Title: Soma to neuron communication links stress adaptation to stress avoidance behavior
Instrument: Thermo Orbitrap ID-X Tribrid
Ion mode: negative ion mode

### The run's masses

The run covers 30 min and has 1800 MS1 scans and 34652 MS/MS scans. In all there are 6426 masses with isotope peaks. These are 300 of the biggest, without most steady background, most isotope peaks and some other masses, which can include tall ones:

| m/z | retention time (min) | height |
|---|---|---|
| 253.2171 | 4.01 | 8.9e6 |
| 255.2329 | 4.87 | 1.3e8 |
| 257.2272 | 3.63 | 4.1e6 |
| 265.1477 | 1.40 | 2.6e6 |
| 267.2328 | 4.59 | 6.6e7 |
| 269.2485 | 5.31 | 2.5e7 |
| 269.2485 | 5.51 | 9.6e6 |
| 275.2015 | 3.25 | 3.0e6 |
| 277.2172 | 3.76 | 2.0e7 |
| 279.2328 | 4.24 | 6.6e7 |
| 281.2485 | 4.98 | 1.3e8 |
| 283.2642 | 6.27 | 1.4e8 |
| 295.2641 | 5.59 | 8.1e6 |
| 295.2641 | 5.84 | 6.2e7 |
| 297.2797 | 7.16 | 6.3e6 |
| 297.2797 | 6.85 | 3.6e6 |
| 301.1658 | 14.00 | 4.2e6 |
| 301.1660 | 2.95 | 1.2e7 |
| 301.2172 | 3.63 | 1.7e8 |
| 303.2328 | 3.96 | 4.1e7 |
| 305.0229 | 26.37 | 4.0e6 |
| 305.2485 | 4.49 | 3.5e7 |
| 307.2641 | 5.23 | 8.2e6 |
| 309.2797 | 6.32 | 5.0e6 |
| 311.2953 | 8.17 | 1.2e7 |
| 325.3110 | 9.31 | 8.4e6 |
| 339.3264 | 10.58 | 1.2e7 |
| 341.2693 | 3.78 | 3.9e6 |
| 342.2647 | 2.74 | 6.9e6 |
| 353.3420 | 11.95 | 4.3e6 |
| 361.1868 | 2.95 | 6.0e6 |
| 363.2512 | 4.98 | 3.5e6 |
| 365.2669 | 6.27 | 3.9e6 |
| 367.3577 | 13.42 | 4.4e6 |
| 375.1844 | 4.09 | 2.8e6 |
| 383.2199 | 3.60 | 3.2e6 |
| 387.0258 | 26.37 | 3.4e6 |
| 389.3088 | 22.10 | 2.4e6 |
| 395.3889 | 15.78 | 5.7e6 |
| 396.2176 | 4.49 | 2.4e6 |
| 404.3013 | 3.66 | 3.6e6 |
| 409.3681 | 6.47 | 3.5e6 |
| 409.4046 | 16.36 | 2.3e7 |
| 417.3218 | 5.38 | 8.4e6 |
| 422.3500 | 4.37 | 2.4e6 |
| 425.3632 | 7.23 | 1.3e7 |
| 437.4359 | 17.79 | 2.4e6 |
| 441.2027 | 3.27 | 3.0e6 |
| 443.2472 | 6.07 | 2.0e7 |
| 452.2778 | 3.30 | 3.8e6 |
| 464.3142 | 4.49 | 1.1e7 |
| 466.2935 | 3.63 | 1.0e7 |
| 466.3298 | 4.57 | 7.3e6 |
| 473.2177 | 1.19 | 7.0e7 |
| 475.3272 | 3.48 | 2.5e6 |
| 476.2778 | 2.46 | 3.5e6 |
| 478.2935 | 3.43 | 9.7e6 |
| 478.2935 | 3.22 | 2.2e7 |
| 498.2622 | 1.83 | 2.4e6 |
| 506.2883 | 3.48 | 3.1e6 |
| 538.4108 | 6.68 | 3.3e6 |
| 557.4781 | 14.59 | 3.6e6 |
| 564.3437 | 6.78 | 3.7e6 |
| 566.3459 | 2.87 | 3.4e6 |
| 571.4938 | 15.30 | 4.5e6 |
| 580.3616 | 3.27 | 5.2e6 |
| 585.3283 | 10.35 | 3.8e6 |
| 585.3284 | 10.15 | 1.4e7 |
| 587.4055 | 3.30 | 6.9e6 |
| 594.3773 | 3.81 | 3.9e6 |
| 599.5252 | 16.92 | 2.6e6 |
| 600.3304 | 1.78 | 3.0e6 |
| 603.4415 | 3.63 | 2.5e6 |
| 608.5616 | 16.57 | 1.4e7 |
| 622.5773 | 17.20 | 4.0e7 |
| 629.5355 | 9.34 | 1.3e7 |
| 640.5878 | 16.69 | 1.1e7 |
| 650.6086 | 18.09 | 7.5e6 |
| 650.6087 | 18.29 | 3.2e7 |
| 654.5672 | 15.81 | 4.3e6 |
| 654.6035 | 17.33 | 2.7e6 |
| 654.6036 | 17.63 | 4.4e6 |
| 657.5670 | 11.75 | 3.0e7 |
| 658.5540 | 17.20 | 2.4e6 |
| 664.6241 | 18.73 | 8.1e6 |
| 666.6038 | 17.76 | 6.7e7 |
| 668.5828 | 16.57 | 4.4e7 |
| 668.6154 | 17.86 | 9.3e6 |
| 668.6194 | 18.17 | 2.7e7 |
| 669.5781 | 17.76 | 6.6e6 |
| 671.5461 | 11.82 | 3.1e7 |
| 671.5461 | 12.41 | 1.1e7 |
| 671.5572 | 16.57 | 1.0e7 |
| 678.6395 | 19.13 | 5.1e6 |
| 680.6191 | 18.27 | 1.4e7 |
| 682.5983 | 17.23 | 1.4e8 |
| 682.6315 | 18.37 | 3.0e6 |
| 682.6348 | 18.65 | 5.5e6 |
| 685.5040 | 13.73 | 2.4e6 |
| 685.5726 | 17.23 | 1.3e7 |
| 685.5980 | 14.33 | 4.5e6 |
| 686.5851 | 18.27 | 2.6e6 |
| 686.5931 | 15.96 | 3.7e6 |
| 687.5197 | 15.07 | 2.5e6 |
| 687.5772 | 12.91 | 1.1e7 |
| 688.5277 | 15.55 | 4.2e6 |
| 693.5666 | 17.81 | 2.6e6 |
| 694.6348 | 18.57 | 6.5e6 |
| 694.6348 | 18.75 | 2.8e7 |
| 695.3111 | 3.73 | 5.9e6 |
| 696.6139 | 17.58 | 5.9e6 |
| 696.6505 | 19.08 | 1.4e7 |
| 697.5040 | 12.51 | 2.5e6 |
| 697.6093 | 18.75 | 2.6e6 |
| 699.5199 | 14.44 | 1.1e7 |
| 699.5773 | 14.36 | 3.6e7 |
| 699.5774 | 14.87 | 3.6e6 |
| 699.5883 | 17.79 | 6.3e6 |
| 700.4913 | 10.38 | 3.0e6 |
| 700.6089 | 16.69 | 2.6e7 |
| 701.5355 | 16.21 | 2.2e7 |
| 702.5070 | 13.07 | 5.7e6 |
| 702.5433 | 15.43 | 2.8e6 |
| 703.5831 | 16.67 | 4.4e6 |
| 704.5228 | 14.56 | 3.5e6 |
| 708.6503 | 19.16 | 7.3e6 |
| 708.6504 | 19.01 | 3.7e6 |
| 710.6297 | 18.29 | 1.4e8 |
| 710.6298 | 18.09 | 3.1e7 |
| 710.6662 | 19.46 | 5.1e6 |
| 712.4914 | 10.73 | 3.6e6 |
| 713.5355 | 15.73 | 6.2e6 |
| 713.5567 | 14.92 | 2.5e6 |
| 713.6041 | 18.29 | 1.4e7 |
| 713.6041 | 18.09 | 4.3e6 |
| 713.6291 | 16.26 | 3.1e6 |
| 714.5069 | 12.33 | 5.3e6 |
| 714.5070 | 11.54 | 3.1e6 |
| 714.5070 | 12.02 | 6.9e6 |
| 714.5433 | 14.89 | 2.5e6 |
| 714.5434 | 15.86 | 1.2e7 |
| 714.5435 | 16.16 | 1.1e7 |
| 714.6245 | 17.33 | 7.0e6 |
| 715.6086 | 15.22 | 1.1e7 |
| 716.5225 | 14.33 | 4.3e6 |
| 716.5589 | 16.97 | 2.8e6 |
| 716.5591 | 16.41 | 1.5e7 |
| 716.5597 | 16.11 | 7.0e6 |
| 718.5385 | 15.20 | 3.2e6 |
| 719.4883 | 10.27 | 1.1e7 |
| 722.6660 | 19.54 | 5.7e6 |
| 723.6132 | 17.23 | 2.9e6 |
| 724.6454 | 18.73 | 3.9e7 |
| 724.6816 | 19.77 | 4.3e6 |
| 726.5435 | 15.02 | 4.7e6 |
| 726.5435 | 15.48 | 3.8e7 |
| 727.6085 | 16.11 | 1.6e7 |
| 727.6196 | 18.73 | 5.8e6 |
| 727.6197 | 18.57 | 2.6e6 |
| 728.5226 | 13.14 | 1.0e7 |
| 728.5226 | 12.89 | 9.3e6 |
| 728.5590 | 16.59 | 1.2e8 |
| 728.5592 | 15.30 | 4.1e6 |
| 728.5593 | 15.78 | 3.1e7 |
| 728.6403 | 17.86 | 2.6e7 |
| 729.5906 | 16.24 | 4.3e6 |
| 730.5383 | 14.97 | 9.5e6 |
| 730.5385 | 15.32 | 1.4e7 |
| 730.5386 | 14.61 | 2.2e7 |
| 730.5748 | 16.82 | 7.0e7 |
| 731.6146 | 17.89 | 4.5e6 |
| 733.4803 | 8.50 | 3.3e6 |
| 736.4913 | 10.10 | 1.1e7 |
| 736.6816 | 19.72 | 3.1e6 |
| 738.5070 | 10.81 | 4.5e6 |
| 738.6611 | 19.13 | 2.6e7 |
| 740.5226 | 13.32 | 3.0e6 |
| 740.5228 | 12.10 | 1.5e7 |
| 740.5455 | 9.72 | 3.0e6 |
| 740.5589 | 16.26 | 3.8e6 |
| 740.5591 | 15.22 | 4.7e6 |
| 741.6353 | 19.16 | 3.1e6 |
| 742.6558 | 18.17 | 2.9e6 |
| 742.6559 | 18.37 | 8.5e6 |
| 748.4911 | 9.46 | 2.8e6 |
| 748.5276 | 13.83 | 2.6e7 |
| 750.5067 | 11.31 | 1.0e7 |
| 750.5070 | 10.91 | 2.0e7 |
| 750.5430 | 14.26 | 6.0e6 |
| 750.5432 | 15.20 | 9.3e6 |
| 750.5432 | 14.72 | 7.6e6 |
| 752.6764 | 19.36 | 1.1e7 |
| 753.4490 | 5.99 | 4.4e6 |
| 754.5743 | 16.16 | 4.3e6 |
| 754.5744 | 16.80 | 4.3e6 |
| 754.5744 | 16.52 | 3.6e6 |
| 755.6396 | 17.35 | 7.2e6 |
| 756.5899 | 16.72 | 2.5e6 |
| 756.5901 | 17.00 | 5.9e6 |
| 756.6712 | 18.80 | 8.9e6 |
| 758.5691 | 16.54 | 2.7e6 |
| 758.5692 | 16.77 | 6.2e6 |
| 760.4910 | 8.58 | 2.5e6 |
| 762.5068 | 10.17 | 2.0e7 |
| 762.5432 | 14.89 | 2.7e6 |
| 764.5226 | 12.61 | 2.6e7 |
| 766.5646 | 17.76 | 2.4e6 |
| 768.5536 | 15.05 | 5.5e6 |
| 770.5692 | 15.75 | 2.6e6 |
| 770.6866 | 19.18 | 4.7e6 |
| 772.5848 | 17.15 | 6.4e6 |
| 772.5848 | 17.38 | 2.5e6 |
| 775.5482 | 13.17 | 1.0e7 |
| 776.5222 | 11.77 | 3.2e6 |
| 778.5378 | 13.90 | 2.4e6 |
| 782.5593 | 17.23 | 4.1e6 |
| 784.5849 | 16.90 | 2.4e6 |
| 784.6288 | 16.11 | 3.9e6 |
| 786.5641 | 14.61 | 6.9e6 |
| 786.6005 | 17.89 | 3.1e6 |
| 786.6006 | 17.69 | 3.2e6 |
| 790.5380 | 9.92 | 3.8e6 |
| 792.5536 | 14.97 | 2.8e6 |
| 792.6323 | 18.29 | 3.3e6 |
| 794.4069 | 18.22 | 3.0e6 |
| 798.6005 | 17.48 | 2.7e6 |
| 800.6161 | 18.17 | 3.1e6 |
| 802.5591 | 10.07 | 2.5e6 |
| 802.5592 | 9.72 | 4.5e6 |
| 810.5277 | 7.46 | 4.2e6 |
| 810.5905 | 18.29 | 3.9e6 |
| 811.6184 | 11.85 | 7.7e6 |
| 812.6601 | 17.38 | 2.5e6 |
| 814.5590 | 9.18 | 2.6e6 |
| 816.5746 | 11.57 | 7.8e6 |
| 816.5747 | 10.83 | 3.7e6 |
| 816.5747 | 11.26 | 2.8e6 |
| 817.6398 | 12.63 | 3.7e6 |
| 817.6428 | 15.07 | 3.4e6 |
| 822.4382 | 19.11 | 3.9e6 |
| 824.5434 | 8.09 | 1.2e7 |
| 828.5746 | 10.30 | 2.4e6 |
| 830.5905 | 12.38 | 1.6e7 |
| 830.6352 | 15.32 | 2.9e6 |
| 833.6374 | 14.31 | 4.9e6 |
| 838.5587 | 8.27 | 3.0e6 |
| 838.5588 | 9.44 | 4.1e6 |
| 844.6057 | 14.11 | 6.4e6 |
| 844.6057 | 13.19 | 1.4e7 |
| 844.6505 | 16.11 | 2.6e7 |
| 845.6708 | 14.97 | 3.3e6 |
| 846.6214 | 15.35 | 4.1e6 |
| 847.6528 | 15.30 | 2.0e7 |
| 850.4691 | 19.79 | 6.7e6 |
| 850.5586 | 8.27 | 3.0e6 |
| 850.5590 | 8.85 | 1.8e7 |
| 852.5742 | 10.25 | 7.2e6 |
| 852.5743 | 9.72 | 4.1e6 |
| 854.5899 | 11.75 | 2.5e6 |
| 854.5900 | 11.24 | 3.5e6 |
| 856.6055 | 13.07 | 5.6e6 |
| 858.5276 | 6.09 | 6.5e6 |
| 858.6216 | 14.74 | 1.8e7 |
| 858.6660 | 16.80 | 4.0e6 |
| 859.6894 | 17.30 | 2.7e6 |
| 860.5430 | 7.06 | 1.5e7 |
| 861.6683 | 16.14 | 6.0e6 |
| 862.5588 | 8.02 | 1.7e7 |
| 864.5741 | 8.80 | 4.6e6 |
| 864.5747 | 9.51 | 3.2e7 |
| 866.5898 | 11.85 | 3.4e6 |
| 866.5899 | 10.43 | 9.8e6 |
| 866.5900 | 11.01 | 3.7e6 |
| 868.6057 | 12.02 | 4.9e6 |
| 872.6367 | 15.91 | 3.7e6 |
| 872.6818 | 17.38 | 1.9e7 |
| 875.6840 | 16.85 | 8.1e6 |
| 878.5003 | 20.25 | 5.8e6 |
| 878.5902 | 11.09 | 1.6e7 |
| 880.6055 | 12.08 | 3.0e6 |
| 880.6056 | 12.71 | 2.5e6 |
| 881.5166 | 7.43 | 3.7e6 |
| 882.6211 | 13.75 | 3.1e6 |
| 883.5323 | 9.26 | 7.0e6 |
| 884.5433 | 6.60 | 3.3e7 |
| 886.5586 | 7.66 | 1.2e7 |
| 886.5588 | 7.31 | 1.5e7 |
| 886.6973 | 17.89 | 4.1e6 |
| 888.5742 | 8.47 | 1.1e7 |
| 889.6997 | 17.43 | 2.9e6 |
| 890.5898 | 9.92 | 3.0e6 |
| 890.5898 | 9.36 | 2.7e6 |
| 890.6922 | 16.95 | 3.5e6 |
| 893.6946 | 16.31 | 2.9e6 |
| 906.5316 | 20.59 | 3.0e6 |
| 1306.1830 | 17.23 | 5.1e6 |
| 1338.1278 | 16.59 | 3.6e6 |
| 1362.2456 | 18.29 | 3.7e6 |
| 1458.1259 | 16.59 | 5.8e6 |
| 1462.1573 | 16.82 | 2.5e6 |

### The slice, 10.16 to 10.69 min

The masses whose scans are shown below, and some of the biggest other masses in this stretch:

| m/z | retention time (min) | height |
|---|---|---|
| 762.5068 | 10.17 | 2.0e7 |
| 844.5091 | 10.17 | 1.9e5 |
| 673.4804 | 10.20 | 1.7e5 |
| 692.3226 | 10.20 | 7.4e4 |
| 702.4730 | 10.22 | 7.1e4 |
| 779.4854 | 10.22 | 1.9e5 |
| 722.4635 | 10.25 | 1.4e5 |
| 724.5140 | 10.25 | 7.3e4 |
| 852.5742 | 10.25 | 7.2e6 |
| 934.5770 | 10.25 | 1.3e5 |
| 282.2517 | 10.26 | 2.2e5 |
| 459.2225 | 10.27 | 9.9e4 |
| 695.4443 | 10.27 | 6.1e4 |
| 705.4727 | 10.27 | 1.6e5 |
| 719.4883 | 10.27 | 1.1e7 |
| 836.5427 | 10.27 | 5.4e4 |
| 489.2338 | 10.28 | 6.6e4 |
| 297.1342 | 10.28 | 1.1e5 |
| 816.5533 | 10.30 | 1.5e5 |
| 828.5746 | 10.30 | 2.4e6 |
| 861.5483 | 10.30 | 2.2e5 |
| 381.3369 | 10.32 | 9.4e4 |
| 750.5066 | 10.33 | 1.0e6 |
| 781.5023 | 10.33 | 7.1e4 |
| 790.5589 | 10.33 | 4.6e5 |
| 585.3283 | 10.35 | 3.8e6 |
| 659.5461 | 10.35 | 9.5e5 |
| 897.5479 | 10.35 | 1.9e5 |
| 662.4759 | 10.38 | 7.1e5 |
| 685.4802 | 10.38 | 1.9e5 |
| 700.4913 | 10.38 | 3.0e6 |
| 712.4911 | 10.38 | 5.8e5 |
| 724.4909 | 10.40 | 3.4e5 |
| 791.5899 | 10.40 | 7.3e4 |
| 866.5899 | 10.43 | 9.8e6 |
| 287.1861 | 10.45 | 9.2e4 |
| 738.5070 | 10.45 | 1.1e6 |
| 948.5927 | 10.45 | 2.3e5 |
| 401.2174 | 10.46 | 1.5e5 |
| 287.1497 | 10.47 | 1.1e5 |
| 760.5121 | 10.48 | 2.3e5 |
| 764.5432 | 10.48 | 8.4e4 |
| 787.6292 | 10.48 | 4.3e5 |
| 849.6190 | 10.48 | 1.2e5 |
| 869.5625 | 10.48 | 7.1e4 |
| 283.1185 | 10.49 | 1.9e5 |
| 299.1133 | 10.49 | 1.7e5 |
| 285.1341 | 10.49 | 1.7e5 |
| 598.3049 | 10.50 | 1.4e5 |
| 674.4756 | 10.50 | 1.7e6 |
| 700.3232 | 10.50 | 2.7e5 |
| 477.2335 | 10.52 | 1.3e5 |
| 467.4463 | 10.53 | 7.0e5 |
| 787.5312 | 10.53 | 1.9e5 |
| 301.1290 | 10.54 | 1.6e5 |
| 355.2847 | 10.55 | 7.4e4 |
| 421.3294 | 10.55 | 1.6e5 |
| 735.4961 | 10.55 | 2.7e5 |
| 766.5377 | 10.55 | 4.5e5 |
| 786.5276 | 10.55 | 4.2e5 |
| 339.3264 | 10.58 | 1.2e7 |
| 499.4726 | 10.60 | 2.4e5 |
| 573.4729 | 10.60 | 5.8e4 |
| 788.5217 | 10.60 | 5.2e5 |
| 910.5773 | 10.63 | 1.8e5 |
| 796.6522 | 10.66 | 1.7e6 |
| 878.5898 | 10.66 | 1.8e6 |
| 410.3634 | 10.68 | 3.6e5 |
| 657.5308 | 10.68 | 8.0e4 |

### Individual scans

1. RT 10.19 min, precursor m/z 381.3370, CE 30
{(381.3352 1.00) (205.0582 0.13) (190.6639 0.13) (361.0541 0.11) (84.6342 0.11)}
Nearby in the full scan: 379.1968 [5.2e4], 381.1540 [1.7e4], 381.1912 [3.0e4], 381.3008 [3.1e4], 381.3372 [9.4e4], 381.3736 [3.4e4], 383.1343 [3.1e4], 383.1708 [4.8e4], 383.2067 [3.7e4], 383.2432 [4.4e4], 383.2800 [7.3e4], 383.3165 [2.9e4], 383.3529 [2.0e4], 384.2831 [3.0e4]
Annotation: The ion is C24H45O3-. This scan alone may not settle the call. The spectrum may be mixed.

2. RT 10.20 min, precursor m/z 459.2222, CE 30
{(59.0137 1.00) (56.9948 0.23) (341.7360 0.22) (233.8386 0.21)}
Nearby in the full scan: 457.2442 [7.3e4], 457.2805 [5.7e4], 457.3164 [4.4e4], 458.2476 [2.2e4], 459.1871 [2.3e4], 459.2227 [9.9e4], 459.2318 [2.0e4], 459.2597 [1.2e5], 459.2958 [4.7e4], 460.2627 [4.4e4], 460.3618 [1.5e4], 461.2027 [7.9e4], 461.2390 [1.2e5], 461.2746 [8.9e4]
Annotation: Ion formula probably C22H35O10-. This scan alone may not settle the call. The spectrum may be mixed.
Peaks: 59.0137: C2H3O2-

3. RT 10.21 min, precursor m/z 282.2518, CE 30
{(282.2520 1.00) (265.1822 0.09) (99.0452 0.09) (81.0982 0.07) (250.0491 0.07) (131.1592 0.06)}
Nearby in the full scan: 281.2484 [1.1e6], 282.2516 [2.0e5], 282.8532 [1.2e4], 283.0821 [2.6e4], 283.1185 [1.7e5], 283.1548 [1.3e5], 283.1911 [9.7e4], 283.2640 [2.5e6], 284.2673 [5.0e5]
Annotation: Ion formula probably C18H33O2-. The selected precursor is its M+1 isotope peak.

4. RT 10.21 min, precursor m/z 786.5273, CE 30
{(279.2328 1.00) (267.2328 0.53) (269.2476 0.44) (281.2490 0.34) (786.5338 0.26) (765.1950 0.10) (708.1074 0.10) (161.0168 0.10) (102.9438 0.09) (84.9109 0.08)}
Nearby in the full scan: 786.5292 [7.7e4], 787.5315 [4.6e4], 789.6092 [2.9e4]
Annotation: Ion formula probably C42H77NO10P-.
Peaks: 267.2328: C17H31O2-; 269.2476: C17H33O2-; 279.2328: C18H31O2-; 281.2490: C18H33O2-; 786.5338: precursor

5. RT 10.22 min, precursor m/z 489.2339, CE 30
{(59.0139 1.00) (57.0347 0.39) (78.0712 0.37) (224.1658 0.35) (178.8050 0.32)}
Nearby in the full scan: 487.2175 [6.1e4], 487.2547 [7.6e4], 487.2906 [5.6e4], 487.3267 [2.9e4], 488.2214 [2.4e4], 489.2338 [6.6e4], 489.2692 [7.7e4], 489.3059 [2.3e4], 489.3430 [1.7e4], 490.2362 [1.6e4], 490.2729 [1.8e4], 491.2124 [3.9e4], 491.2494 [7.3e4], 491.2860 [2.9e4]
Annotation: Ion formula probably C23H37O11-. This scan alone may not settle the call. The spectrum may be mixed.
Peaks: 57.0347: C3H5O-; 59.0139: C2H3O2-

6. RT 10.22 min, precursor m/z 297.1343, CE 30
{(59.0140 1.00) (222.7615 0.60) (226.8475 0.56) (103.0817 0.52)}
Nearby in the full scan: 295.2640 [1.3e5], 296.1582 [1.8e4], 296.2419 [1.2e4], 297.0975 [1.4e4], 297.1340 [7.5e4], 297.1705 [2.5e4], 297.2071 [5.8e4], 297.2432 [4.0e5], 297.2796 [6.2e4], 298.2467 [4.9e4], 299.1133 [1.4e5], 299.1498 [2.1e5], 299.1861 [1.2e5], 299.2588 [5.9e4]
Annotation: Ion formula probably C15H21O6-. This scan alone may not settle the call. The spectrum may be mixed.

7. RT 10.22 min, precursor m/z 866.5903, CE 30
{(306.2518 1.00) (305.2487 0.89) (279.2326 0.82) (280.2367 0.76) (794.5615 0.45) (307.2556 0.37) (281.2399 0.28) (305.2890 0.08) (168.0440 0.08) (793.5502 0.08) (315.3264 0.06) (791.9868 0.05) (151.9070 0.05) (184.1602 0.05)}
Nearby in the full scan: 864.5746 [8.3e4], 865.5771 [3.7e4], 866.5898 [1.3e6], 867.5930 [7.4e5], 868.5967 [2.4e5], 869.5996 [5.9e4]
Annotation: Ion formula probably C48H85NO10P-.
Peaks: 168.0440: C4H11NO4P-; 279.2326: C18H31O2-; 305.2487: C20H33O2-; 315.3264: C20H43O2-

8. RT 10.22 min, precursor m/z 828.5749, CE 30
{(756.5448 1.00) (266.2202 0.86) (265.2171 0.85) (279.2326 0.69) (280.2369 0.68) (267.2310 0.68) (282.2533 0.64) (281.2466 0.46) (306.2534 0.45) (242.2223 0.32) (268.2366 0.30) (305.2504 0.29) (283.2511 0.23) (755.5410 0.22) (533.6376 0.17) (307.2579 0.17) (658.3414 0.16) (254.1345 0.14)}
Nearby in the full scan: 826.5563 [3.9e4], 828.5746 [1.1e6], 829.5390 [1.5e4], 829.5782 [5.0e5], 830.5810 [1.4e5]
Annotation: Ion formula probably C45H83NO10P-.

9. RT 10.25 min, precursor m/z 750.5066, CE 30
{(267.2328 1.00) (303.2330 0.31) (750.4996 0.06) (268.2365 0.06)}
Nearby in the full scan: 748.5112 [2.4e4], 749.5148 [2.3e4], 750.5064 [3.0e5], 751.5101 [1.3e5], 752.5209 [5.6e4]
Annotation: Lipid: PE 17:1_20:4 (C42H74NO8P, [M-H]-). Double-bond positions are not determined.
Peaks: 267.2328: C17H31O2-; 303.2330: C20H31O2-; 750.4996: precursor

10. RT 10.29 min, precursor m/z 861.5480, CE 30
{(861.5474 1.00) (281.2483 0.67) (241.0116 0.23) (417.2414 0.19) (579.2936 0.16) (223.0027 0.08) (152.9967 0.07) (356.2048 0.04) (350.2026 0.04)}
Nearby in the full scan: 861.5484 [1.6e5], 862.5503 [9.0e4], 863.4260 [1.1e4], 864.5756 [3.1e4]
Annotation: Level 3: PI 18:1_18:1 | C45H83O13P | [M-H]-.
Peaks: 152.9967: C3H6O5P-; 241.0116: C6H10O8P-; 281.2483: C18H33O2-; 417.2414: C21H38O6P-; 579.2936: C27H48O11P-; 861.5474: precursor

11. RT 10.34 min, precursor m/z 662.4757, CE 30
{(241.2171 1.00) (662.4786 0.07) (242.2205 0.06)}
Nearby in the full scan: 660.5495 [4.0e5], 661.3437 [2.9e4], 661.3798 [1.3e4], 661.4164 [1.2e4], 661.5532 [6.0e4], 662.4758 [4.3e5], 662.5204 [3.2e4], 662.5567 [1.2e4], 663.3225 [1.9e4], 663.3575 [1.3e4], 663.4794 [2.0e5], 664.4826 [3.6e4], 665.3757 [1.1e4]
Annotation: [M-H]- of PE 15:0_15:0, C35H70NO8P (rule-based lipid annotation). Branching and the place of the chain on the backbone are not determined.
Peaks: 241.2171: C15H29O2-; 662.4786: precursor

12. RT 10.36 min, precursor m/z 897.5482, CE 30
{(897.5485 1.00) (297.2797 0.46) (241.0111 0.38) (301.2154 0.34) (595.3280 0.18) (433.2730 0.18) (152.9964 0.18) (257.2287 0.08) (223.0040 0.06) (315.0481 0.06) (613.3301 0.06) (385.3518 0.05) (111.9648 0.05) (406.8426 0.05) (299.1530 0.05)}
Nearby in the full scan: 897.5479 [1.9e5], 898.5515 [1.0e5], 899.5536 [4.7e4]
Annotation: Fragments are those of a phosphatidylinositol. Mass fits PI 19:0_20:5, C48H83O13P, as [M-H]-.
Peaks: 152.9964: C3H6O5P-; 241.0111: C6H10O8P-; 297.2797: C19H37O2-; 315.0481: C9H16O10P-; 433.2730: C22H42O6P-; 897.5485: precursor

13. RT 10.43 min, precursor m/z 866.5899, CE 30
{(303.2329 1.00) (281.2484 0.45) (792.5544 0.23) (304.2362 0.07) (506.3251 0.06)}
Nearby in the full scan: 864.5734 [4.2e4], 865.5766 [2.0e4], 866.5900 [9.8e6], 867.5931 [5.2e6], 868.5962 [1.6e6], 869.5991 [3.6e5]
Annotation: Level 3: PC 18:1_20:4 | C46H82NO8P | [M+CH3COO]-. Chain lengths come from the fragments; sn-positions and double-bond positions are open.
Peaks: 281.2484: C18H33O2-; 303.2329: C20H31O2-; 506.3251: C25H49NO7P-; 792.5544: C45H79NO8P- (C3H6O2 lost)

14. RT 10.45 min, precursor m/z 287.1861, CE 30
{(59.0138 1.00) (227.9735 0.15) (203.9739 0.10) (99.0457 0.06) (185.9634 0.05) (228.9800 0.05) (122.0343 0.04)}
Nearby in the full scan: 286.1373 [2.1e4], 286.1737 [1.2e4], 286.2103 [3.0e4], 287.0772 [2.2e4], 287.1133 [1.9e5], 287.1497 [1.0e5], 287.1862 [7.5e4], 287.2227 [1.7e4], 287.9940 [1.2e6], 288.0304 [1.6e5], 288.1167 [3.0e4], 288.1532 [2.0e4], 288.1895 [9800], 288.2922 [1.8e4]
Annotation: The ion is C15H27O5-. Another ion of the same compound would help confirm this.
Peaks: 59.0138: C2H3O2-; 99.0457: C5H7O2-

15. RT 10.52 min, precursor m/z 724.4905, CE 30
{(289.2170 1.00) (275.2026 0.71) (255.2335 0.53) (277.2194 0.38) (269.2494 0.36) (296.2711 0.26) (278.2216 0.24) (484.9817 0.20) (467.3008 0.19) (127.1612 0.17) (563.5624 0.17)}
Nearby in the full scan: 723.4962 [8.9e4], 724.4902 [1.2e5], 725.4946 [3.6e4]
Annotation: Ion C40H71NO8P-, likely [M-H]- of C40H72NO8P; structure open. Likely class: Glycerophospholipids.
Peaks: 255.2335: C16H31O2-; 269.2494: C17H33O2-; 289.2170: C19H29O2-

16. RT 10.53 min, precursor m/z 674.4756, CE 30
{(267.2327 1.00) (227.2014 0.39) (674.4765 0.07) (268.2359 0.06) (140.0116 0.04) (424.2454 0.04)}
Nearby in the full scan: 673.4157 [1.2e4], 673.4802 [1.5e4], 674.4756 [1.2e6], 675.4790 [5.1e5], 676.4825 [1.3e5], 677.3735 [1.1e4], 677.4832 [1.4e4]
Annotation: PE 14:0_17:1, C36H70NO8P, [M-H]-; phosphatidylethanolamine by its class-specific fragments.
Peaks: 140.0116: C2H7NO4P-; 227.2014: C14H27O2-; 267.2327: C17H31O2-; 674.4765: precursor

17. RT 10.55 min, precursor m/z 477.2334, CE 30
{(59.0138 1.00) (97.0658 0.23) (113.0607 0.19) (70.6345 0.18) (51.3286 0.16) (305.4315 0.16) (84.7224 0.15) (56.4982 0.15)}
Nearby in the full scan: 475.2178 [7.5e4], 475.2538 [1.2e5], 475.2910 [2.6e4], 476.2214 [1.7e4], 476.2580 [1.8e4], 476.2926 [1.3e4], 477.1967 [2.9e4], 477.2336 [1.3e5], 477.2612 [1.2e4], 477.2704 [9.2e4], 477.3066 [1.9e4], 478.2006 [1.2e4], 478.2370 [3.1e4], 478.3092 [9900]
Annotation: Ion formula probably C22H37O11-. The spectrum may be mixed.
Peaks: 59.0138: C2H3O2-; 97.0658: C6H9O-; 113.0607: C6H9O2-

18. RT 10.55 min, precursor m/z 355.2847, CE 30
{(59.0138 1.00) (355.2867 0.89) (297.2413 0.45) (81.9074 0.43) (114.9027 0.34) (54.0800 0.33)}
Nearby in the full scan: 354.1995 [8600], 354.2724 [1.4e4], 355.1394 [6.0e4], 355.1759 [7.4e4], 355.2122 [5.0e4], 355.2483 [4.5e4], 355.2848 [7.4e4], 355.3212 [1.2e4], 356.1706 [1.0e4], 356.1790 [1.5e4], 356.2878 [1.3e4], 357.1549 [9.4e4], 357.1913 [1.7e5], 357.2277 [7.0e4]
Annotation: The ion is C21H39O4-. The spectrum may be mixed.

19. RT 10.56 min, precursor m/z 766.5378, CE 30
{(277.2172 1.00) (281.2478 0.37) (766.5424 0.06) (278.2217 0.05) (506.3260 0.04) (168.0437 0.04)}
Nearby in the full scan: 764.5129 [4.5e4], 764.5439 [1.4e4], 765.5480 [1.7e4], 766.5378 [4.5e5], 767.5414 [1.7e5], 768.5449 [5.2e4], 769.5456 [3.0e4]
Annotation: Ion C43H77NO8P-, likely [M-H]- of C43H78NO8P; structure open. Likely class: Glycerophospholipids.
Ranked candidates for C43H78NO8P [M-H]-: CCC=CCC=CCC=CCCCCCCCC(=O)OCC(COP(=O)(O)OCCN(C)C)OC(=O)CCCCCCCCCC=CCCCCCC 0.18; not listed 0.82
Peaks: 168.0437: C4H11NO4P-; 277.2172: C18H29O2-; 281.2478: C18H33O2-; 506.3260: C25H49NO7P-; 766.5424: precursor

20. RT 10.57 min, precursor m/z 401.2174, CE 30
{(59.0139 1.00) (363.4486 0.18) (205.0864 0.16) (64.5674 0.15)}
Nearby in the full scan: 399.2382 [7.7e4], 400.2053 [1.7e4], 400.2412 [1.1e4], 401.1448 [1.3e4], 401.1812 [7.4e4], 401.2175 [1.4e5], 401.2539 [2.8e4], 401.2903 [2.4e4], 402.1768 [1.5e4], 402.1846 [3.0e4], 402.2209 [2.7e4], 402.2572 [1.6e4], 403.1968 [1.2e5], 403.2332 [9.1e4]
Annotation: The ion is C20H33O8-. The spectrum may be mixed.
Peaks: 59.0139: C2H3O2-; 205.0864: C12H13O3-

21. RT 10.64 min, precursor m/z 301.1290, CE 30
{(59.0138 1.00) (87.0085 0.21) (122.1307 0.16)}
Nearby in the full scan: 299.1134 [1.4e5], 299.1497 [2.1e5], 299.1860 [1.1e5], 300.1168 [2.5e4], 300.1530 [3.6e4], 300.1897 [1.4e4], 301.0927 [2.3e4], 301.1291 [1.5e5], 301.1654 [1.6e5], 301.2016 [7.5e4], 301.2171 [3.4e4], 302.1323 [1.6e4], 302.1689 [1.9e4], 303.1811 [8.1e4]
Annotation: Ion formula probably C14H21O7-. The spectrum may be mixed.
Peaks: 59.0138: C2H3O2-; 87.0085: C3H3O3-

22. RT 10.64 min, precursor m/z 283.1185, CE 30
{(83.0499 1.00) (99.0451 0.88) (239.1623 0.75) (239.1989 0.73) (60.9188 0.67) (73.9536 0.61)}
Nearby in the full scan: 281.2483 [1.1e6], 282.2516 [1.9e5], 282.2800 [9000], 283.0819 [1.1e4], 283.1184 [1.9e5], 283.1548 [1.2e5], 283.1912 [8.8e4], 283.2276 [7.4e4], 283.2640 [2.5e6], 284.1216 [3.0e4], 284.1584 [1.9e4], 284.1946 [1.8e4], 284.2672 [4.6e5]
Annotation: Ion formula probably C14H19O6-. This scan alone may not settle the call. The spectrum may be mixed.

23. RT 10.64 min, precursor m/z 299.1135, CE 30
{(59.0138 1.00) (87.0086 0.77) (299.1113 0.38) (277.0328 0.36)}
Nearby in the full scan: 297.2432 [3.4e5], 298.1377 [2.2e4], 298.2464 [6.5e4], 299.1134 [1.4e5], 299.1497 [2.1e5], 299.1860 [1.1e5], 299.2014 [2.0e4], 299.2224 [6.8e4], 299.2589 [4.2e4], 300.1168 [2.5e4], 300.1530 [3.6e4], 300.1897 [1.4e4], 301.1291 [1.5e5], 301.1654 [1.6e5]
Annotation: Ion formula probably C14H19O7-. The spectrum may be mixed.
Peaks: 59.0138: C2H3O2-; 87.0086: C3H3O3-; 299.1113: precursor

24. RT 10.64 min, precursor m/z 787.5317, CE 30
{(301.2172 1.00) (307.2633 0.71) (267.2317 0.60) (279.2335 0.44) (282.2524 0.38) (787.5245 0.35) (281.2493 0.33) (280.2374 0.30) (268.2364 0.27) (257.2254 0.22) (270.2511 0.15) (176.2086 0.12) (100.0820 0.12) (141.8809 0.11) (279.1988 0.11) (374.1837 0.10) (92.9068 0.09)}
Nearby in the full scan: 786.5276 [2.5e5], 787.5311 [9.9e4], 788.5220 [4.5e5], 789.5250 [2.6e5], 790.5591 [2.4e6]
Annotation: Tentatively the lipid PS 36:2 (C42H78NO10P, [M-H]-). The selected precursor is its M+1 isotope peak.

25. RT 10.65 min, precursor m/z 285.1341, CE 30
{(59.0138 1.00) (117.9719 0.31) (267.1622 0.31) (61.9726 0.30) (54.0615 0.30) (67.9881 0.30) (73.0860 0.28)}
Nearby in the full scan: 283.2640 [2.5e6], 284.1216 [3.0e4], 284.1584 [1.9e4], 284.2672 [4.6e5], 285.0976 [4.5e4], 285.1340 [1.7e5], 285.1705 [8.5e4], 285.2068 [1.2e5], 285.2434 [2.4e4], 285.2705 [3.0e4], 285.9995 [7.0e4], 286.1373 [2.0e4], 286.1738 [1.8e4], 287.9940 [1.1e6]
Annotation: Ion formula probably C14H21O6-. This scan alone may not settle the call. The spectrum may be mixed.

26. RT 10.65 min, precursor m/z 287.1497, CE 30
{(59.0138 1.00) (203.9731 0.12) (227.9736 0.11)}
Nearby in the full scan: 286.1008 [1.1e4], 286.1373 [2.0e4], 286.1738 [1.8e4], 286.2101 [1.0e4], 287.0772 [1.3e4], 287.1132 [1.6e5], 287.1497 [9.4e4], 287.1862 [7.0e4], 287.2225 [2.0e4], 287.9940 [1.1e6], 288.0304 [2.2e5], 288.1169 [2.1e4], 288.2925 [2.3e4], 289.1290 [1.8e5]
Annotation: Ion formula probably C14H23O6-. The spectrum may be mixed.
Peaks: 59.0138: C2H3O2-

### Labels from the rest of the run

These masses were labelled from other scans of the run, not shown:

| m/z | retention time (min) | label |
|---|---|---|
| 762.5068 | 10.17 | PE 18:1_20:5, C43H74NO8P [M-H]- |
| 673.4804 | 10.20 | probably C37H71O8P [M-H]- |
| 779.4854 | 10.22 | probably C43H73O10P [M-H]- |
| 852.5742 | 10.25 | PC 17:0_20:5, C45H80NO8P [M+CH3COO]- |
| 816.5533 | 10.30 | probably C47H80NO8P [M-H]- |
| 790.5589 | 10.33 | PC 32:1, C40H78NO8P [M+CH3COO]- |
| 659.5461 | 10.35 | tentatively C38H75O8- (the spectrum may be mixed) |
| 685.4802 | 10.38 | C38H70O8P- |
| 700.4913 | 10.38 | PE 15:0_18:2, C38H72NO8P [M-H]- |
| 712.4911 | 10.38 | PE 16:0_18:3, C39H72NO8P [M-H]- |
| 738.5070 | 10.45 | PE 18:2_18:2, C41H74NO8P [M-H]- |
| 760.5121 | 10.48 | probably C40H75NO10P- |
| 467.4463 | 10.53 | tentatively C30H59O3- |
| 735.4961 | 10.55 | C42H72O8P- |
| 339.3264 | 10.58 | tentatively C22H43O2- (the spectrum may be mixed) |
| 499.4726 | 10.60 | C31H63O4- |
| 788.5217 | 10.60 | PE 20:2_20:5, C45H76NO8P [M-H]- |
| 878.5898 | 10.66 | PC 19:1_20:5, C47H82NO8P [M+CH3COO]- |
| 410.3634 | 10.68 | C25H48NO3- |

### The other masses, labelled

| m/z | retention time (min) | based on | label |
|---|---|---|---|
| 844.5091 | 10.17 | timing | probably [M-H+CH3COONa]- of the molecule that gives 762.5068 (PE 18:1_20:5) |
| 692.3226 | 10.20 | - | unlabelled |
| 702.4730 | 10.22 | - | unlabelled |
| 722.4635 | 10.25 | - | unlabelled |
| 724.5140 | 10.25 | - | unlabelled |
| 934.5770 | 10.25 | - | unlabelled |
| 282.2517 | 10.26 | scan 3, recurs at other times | perhaps an isotope peak of C18H33O2- (perhaps background, or a peak's tail) |
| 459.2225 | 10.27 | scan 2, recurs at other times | tentatively C22H35O10- (the spectrum may be mixed) (perhaps background, or a peak's tail) |
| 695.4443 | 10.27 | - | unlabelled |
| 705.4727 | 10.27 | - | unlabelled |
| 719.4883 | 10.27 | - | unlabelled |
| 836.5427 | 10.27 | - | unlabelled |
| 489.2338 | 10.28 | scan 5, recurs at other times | tentatively C23H37O11- (the spectrum may be mixed) (perhaps background, or a peak's tail) |
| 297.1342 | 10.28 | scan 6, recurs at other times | tentatively C15H21O6- (the spectrum may be mixed) (perhaps background, or a peak's tail) |
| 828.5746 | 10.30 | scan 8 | tentatively C45H83NO10P- |
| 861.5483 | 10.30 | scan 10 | PI 18:1_18:1, C45H83O13P [M-H]- |
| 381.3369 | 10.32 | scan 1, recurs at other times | probably C24H45O3- (the spectrum may be mixed) (perhaps background, or a peak's tail) |
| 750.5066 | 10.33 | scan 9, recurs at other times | PE 17:1_20:4, C42H74NO8P [M-H]- (perhaps background, or a peak's tail) |
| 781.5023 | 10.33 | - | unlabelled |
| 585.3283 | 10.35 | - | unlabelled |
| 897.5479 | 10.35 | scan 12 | PI 19:0_20:5, C48H83O13P [M-H]- |
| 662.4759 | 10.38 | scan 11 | PE 15:0_15:0, C35H70NO8P [M-H]- |
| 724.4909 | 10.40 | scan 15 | probably C40H72NO8P [M-H]- |
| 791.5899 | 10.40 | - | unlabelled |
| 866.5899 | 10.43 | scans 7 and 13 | PC 18:1_20:4, C46H82NO8P [M+CH3COO]- |
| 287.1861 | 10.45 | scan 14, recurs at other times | probably C15H27O5- (perhaps background, or a peak's tail) |
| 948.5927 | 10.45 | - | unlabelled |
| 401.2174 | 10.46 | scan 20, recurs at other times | C20H33O8- (the spectrum may be mixed) (perhaps background, or a peak's tail) |
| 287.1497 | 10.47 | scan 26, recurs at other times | tentatively C14H23O6- (the spectrum may be mixed) (perhaps background, or a peak's tail) |
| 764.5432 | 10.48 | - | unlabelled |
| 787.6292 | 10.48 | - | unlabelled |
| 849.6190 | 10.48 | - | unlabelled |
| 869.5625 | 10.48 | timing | probably [M+NO3]- of the molecule that gives 866.5899 (PC 18:1_20:4) |
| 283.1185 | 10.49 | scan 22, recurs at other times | tentatively C14H19O6- (the spectrum may be mixed) (perhaps background, or a peak's tail) |
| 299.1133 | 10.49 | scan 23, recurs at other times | tentatively C14H19O7- (the spectrum may be mixed) (perhaps background, or a peak's tail) |
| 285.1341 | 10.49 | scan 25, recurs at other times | tentatively C14H21O6- (the spectrum may be mixed) (perhaps background, or a peak's tail) |
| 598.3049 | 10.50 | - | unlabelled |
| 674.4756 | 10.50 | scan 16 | PE 14:0_17:1, C36H70NO8P [M-H]- |
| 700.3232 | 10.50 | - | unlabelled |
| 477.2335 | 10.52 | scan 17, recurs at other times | tentatively C22H37O11- (the spectrum may be mixed) (perhaps background, or a peak's tail) |
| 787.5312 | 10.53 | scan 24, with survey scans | probably an isotope peak of 786.5276 |
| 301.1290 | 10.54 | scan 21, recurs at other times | tentatively C14H21O7- (the spectrum may be mixed) (perhaps background, or a peak's tail) |
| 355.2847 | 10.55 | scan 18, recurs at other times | probably C21H39O4- (the spectrum may be mixed) (perhaps background, or a peak's tail) |
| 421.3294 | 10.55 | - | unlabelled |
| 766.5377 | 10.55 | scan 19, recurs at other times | probably C43H78NO8P [M-H]- (perhaps background, or a peak's tail) |
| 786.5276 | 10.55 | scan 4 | tentatively C42H77NO10P- |
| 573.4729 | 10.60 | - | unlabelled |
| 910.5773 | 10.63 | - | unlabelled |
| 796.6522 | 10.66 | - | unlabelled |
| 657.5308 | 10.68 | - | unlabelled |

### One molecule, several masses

- At 10.17 min, 2 masses probably come from one molecule, PE 18:1_20:5 (C43H74NO8P): 762.5068 [M-H]- and 844.5091 [M-H+CH3COONa]-.
- At 10.43 min, 2 masses probably come from one molecule, PC 18:1_20:4 (C46H82NO8P): 866.5899 [M+CH3COO]- and 869.5625 [M+NO3]-.